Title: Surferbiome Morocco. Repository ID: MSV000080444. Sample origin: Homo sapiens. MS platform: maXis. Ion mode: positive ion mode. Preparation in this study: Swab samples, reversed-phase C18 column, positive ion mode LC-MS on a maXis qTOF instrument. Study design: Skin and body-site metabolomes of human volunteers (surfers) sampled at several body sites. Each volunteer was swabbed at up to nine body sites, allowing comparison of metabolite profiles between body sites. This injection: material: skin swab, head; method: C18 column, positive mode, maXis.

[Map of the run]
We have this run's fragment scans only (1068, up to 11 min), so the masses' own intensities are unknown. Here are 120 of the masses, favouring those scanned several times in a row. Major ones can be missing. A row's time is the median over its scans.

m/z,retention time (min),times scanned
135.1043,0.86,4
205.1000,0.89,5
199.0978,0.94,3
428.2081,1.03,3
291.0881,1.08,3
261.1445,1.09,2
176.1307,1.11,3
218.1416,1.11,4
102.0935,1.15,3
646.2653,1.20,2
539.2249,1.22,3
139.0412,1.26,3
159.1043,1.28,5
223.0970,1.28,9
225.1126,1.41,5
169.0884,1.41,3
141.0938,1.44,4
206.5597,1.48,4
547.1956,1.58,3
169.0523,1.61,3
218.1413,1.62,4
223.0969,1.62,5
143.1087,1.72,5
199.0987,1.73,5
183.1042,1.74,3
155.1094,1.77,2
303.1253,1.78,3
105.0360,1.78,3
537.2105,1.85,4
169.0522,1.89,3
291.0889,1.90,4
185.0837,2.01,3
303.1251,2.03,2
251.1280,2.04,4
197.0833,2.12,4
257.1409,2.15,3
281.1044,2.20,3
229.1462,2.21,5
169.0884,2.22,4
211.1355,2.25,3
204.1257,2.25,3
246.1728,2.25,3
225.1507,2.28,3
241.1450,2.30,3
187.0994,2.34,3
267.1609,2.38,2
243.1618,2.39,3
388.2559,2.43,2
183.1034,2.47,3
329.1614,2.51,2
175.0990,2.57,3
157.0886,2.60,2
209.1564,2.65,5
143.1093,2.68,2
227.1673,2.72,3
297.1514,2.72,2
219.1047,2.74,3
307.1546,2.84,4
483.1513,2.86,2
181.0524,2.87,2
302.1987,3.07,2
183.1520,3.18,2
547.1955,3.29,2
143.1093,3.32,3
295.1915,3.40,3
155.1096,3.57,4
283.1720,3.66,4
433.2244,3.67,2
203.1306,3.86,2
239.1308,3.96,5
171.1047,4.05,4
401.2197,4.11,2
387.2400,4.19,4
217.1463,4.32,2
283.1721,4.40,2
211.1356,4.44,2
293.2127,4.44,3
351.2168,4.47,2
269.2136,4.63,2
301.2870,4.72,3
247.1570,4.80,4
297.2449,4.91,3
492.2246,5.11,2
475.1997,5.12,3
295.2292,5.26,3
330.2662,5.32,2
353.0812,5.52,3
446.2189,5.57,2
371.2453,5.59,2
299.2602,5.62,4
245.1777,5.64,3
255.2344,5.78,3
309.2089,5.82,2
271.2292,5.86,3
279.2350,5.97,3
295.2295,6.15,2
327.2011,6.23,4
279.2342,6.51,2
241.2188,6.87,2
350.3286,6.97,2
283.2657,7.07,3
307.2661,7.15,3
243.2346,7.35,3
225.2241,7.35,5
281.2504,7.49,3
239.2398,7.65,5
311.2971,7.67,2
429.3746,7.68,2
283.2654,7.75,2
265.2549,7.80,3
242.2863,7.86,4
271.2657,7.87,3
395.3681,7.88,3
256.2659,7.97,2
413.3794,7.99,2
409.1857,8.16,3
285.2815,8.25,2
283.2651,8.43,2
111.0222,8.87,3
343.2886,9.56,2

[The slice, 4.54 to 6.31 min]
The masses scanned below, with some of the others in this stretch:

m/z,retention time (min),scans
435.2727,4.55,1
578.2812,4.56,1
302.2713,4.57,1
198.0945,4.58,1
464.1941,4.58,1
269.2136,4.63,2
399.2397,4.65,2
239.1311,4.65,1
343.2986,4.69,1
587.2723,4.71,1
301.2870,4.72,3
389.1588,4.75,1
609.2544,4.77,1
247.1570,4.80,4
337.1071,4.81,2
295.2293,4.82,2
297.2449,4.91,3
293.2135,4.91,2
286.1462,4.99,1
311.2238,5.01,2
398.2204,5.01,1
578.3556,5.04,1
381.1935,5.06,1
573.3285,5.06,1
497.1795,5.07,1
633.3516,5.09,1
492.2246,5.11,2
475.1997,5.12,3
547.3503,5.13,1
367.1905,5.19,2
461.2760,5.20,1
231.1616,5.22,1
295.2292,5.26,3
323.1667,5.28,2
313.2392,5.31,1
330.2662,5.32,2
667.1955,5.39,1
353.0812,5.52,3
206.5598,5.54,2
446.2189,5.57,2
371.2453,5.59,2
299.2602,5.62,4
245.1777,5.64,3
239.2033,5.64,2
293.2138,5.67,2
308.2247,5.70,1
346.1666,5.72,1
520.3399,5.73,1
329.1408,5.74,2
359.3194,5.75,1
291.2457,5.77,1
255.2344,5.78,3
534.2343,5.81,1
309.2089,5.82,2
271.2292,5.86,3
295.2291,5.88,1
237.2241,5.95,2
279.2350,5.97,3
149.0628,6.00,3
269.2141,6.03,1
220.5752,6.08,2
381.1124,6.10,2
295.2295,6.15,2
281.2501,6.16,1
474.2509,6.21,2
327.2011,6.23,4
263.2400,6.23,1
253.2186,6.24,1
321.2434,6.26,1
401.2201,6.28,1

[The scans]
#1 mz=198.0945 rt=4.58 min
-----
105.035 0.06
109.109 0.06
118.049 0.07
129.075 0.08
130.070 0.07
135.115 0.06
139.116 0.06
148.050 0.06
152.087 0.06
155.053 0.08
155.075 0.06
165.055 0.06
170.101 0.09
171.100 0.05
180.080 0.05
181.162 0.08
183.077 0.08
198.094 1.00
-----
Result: Neutral losses: CO to 170.101. No formula scored well. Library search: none.

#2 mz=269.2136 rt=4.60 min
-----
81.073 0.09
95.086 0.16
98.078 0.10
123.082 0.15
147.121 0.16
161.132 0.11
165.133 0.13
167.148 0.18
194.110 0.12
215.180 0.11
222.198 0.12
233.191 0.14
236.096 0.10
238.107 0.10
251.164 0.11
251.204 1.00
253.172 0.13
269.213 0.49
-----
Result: The ion is C16H29O3+.
Annotated peaks: 95.086 C7H11+ | 123.082 C8H11O+ | 215.180 C16H23+ | 233.191 C16H25O+ | 251.204 C16H27O2+ | 269.213 precursor

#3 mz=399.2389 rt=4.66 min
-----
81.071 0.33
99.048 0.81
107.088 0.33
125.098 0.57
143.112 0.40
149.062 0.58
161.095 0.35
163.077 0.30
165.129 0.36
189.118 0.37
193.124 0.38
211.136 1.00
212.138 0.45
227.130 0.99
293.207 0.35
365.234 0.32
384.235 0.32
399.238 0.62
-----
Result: Small ions: 107.088 C8H11+, 81.071 C6H9+. No formula scored well. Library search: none.

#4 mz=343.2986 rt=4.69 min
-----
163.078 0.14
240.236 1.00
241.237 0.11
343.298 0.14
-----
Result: The ion is C19H39N2O3+. Likely class: Carboxylic acids and derivatives.
Annotated peaks: 163.078 C10H11O2+ | 240.236 C15H30NO+ | 343.298 precursor

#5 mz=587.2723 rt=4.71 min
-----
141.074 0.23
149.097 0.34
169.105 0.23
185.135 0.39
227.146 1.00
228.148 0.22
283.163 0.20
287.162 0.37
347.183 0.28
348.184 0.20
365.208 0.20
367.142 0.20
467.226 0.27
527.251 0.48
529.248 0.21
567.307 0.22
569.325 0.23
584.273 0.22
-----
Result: Neutral losses: C2H4O2 to 527.251. No formula scored well. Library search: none.

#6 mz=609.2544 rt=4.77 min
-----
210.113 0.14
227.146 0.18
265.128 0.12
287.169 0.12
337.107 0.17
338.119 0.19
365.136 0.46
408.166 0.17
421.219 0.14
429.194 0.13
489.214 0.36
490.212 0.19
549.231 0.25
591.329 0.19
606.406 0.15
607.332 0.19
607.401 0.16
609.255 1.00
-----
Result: Neutral losses: C2H4O2 to 549.231, C6H12O6 to 429.194. No formula scored well. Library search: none.

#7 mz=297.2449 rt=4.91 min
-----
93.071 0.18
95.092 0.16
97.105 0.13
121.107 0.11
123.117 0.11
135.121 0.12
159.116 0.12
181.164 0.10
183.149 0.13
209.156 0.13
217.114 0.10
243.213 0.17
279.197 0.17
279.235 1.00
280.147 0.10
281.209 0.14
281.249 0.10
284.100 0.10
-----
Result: The ion is C18H33O3+.
Annotated peaks: 93.071 C7H9+ | 123.117 C9H15+ | 209.156 C13H21O2+ | 243.213 C18H27+ | 279.235 C18H31O2+

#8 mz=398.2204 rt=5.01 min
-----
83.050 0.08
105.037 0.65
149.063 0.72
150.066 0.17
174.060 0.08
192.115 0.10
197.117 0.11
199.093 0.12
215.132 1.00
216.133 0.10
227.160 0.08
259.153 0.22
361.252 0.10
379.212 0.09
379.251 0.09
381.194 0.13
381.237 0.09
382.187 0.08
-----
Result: Best ion formula, uncertain: C20H32NO7+.
Annotated peaks: 83.050 C5H7O+ | 149.063 C9H9O2+ | 197.117 C11H17O3+ | 381.194 C20H29O7+ | 382.187 C19H28NO7+

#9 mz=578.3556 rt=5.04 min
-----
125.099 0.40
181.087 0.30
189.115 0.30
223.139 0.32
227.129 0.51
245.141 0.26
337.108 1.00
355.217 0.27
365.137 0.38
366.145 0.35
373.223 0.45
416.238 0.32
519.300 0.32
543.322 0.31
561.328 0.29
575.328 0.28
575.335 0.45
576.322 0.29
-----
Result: Best ion formula, uncertain: C28H52NO11+. Another ion of the same compound would help confirm this.
Annotated peaks: 181.087 C10H13O3+ | 189.115 C9H17O4+ | 227.129 C12H19O4+ | 245.141 C12H21O5+ | 355.217 C19H31O6+ | 366.145 C14H24NO10+ | 373.223 C19H33O7+ | 543.322 C28H47O10+ | 561.328 C28H49O11+

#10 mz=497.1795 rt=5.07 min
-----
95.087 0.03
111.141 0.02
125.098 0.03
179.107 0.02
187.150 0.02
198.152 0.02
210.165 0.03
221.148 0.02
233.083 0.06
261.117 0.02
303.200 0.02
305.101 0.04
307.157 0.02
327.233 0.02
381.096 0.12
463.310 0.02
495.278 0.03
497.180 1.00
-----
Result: Best ion formula, uncertain: C25H30NaO9+. Another ion of the same compound would help confirm this.
Annotated peaks: 95.087 C7H11+ | 125.098 C8H13O+ | 187.150 C14H19+ | 261.117 C15H17O4+ | 303.200 C19H27O3+ | 305.101 C14H18NaO6+ | 381.096 C19H18NaO7+ | 497.180 precursor

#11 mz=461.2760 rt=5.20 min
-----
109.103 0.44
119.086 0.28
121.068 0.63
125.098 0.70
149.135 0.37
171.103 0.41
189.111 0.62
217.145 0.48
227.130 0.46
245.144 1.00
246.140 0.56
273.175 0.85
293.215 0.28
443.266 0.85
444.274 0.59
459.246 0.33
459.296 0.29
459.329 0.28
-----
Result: Neutral losses: H2O to 443.266. Small ions: 149.135 C11H17+, 109.103 C8H13+. No formula scored well. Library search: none.

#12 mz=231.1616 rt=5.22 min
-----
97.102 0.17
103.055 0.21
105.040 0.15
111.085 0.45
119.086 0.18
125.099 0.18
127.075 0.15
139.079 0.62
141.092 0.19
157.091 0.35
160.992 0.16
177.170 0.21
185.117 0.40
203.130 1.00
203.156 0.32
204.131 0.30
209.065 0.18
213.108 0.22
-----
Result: Neutral losses: C2H4 to 203.130. Small ions: 97.102 C7H13+. No formula scored well. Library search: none.

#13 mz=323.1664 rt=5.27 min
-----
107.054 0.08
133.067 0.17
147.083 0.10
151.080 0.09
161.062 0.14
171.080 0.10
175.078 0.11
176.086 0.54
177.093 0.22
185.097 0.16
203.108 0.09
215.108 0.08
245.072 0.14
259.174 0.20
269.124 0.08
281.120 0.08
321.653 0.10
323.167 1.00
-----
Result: Neutral losses: C3H6 to 281.120. Candidate ion formulas, none certain: C21H23O3+ 0.86. Assuming C21H23O3+: assigned ions: 281.120 C18H17O3+, 215.108 C14H15O2+, 203.108 C13H15O2+, 185.097 C13H13O+, 175.078 C11H11O2+, 171.080 C12H11O+, 161.062 C10H9O2+, 147.083 C10H11O+, 133.067 C9H9O+. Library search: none.

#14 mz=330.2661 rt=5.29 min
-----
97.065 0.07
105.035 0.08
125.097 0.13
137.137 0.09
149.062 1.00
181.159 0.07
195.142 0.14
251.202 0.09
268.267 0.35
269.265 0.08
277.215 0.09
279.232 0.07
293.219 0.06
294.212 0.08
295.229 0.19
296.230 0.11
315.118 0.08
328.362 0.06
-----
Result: Best ion formula, uncertain: C18H36NO4+.
Annotated peaks: 97.065 C6H9O+ | 105.035 C7H5O+ | 125.097 C8H13O+ | 149.062 C9H9O2+ | 181.159 C12H21O+ | 251.202 C16H27O2+ | 268.267 C17H34NO+ | 295.229 C18H31O3+

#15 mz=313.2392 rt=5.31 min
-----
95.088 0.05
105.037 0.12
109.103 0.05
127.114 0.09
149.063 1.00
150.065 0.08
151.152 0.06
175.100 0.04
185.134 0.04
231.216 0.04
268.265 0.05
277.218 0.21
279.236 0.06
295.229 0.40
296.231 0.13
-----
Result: Best ion formula, uncertain: C18H33O4+. This scan alone may not settle the call. Much of the strong signal is not assigned to this ion.

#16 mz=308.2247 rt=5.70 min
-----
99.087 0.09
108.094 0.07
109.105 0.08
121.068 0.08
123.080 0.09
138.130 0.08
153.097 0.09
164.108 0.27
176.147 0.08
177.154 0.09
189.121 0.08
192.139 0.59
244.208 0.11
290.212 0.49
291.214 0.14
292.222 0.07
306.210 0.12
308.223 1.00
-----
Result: The ion is C18H30NO3+.
Annotated peaks: 123.080 C8H11O+ | 138.130 C9H16N+ | 164.108 C10H14NO+ | 176.147 C12H18N+ | 192.139 C12H18NO+ | 244.208 C17H26N+ | 290.212 C18H28NO2+ | 308.223 precursor

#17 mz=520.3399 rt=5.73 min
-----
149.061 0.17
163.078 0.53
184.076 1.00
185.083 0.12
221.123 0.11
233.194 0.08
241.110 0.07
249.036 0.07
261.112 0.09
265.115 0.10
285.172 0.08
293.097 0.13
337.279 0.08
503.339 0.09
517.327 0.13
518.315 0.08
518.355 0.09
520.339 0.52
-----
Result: Ion C26H51NO7P+, likely [M+H]+ of C26H50NO7P; structure open. Likely class: Glycerophospholipids. This scan alone may not settle the call.
Annotated peaks: 149.061 C9H9O2+ | 163.078 C10H11O2+ | 185.083 C9H13O4+ | 233.194 C16H25O+ | 520.339 precursor

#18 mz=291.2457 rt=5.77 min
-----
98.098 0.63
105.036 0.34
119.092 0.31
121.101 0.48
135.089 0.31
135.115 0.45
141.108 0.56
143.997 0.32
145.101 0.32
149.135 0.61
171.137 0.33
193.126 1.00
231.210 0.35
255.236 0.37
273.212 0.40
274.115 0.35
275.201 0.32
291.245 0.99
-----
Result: Small ions: 149.135 C11H17+, 98.098 C6H12N+. No formula scored well. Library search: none.

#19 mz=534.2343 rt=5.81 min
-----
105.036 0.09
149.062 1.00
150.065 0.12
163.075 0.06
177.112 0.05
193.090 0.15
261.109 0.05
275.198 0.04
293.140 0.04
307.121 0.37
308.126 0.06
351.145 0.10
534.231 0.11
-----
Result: Ion C27H36NO10+, likely [M+NH4]+ of C27H32O10; structure open. Likely class: Benzene and substituted derivatives.
Structure candidates for C27H32O10 [M+NH4]+, most likely first: O=C(CCCC(=O)OCCOCCOC(=O)c1ccccc1)OCCOCCOC(=O)c1ccccc1 (in silico), p=0.20 | not listed, p=0.80
Annotated peaks: 105.036 C7H5O+ | 149.062 C9H9O2+ | 177.112 C8H17O4+ | 293.140 C16H21O5+ | 307.121 C16H19O6+ | 351.145 C18H23O7+

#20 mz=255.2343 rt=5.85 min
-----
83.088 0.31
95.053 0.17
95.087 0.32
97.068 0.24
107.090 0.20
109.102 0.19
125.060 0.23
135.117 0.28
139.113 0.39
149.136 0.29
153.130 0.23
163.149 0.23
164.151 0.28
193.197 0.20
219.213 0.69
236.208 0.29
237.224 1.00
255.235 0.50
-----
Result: The ion is C16H31O2+.

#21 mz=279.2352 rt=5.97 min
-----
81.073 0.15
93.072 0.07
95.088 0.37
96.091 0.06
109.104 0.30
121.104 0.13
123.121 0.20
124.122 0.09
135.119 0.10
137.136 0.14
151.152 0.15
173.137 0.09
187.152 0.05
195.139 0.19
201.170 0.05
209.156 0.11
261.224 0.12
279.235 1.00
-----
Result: Likely the lipid FA 18:3 (C18H30O2, [M+H]+).
Annotated peaks: 93.072 C7H9+ | 95.088 C7H11+ | 109.104 C8H13+ | 121.104 C9H13+ | 135.119 C10H15+ | 195.139 C12H19O2+ | 209.156 C13H21O2+ | 261.224 C18H29O+ | 279.235 precursor

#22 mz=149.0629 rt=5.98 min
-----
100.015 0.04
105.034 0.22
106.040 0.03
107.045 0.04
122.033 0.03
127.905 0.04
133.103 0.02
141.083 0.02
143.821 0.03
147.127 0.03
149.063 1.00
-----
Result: No formula scored well. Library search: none.

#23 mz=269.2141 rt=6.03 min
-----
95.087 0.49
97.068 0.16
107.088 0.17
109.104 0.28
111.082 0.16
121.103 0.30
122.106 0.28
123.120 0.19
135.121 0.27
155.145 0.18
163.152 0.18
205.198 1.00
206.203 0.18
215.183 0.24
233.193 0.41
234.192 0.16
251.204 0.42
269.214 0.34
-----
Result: Best ion formula, uncertain: C16H29O3+.
Annotated peaks: 95.087 C7H11+ | 111.082 C7H11O+ | 121.103 C9H13+ | 155.145 C10H19O+ | 205.198 C15H25+ | 215.183 C16H23+ | 233.193 C16H25O+ | 251.204 C16H27O2+ | 269.214 precursor

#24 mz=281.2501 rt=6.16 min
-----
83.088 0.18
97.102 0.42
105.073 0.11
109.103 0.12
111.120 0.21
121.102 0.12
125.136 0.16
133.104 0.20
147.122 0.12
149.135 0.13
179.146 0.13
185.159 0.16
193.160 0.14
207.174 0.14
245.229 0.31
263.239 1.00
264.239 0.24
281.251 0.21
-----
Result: The ion is C18H33O2+.
Annotated peaks: 83.088 C6H11+ | 97.102 C7H13+ | 109.103 C8H13+ | 121.102 C9H13+ | 133.104 C10H13+ | 149.135 C11H17+ | 179.146 C12H19O+ | 193.160 C13H21O+ | 207.174 C14H23O+ | 245.229 C18H29+ | 263.239 C18H31O+ | 281.251 precursor

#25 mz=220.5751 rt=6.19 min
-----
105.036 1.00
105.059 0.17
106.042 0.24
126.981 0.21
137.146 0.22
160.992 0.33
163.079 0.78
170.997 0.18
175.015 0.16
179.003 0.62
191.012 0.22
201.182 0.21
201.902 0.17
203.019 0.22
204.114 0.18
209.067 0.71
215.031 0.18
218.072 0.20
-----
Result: No formula scored well. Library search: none.

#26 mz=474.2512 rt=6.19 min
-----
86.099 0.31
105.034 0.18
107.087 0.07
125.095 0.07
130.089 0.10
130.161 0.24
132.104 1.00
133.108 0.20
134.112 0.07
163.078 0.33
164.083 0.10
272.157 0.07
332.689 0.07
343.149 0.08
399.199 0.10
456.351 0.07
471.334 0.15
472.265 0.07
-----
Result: Small ions: 130.161 C8H20N+, 107.087 C8H11+, 86.099 C5H12N+. Often a marker: 86.099 (leucine or isoleucine immonium); isomers are possible. No formula scored well. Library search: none.

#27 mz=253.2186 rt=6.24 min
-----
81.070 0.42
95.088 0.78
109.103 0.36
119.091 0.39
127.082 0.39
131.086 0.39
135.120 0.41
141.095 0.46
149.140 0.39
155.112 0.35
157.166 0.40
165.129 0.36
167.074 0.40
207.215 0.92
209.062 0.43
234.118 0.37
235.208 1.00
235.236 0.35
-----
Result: Best ion formula, uncertain: C16H29O2+. Much of the strong signal is not assigned to this ion.

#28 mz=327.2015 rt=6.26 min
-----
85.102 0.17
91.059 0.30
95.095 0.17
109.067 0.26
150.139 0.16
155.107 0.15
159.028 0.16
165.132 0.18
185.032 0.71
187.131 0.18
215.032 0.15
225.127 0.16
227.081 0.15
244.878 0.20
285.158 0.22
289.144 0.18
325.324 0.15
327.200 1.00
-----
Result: Small ions: 85.102 C6H13+. No formula scored well. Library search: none.

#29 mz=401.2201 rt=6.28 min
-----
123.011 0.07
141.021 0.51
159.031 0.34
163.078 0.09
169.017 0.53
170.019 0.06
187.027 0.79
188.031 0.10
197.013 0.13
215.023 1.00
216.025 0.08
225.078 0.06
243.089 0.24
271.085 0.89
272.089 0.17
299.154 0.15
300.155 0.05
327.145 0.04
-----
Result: Ion C20H33O8+, likely [M+H]+ of C20H32O8; structure open.

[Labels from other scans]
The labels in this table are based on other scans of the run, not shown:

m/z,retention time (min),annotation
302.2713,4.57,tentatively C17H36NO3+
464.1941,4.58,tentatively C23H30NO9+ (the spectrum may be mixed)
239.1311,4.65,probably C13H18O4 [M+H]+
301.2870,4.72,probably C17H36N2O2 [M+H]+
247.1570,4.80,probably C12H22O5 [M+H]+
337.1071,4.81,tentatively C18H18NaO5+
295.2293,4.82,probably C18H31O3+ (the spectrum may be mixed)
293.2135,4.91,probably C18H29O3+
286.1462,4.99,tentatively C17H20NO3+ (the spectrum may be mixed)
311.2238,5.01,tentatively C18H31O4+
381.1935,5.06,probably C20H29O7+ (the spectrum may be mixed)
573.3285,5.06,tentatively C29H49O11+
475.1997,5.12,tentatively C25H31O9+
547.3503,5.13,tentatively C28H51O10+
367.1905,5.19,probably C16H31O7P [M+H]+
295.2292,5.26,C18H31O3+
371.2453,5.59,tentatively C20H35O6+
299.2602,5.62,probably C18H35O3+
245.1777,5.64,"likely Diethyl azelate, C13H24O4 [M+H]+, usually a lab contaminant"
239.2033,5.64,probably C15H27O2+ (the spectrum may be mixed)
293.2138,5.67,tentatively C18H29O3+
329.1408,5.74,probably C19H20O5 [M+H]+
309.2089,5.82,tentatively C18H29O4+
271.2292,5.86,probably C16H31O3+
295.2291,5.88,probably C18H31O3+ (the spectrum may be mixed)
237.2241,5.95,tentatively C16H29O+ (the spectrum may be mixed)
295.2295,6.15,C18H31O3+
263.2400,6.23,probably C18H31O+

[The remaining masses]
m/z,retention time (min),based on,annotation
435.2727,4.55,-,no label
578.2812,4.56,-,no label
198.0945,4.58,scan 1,no label
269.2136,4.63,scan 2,C16H29O3+
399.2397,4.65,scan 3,no label
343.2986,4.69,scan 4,C19H39N2O3+
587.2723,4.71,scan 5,no label
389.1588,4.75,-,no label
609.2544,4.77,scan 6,no label
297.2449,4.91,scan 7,C18H33O3+
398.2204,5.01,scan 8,tentatively C20H32NO7+
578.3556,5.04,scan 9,tentatively C28H52NO11+
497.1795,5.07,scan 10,tentatively C25H30NaO9+
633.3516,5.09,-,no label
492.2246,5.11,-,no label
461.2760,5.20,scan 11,no label
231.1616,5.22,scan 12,no label
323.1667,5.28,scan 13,no label
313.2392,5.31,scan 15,tentatively C18H33O4+ (the spectrum may be mixed)
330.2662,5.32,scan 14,tentatively C18H36NO4+
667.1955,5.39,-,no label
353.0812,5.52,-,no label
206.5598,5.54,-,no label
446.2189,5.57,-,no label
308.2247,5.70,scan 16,C18H30NO3+
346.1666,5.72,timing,probably [M+NH4]+ of the molecule that gives 329.1408 (C19H20O5)
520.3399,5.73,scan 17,probably C26H50NO7P [M+H]+
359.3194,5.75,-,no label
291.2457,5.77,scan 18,no label
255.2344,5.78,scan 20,probably C16H31O2+
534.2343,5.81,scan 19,probably C27H32O10 [M+NH4]+
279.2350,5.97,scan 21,"likely FA 18:3, C18H30O2 [M+H]+"
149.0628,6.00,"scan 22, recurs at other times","no label (perhaps background, or a peak's tail)"
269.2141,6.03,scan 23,tentatively C16H29O3+
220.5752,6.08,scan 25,no label
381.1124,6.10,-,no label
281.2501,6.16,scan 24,C18H33O2+
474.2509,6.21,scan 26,no label
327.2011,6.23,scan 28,no label
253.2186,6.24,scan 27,tentatively C16H29O2+ (the spectrum may be mixed)
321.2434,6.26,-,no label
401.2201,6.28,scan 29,probably C20H32O8 [M+H]+

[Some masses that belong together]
- At 5.74 min, 2 masses probably come from one molecule, C19H20O5: 329.1408 [M+H]+ and 346.1666 [M+NH4]+.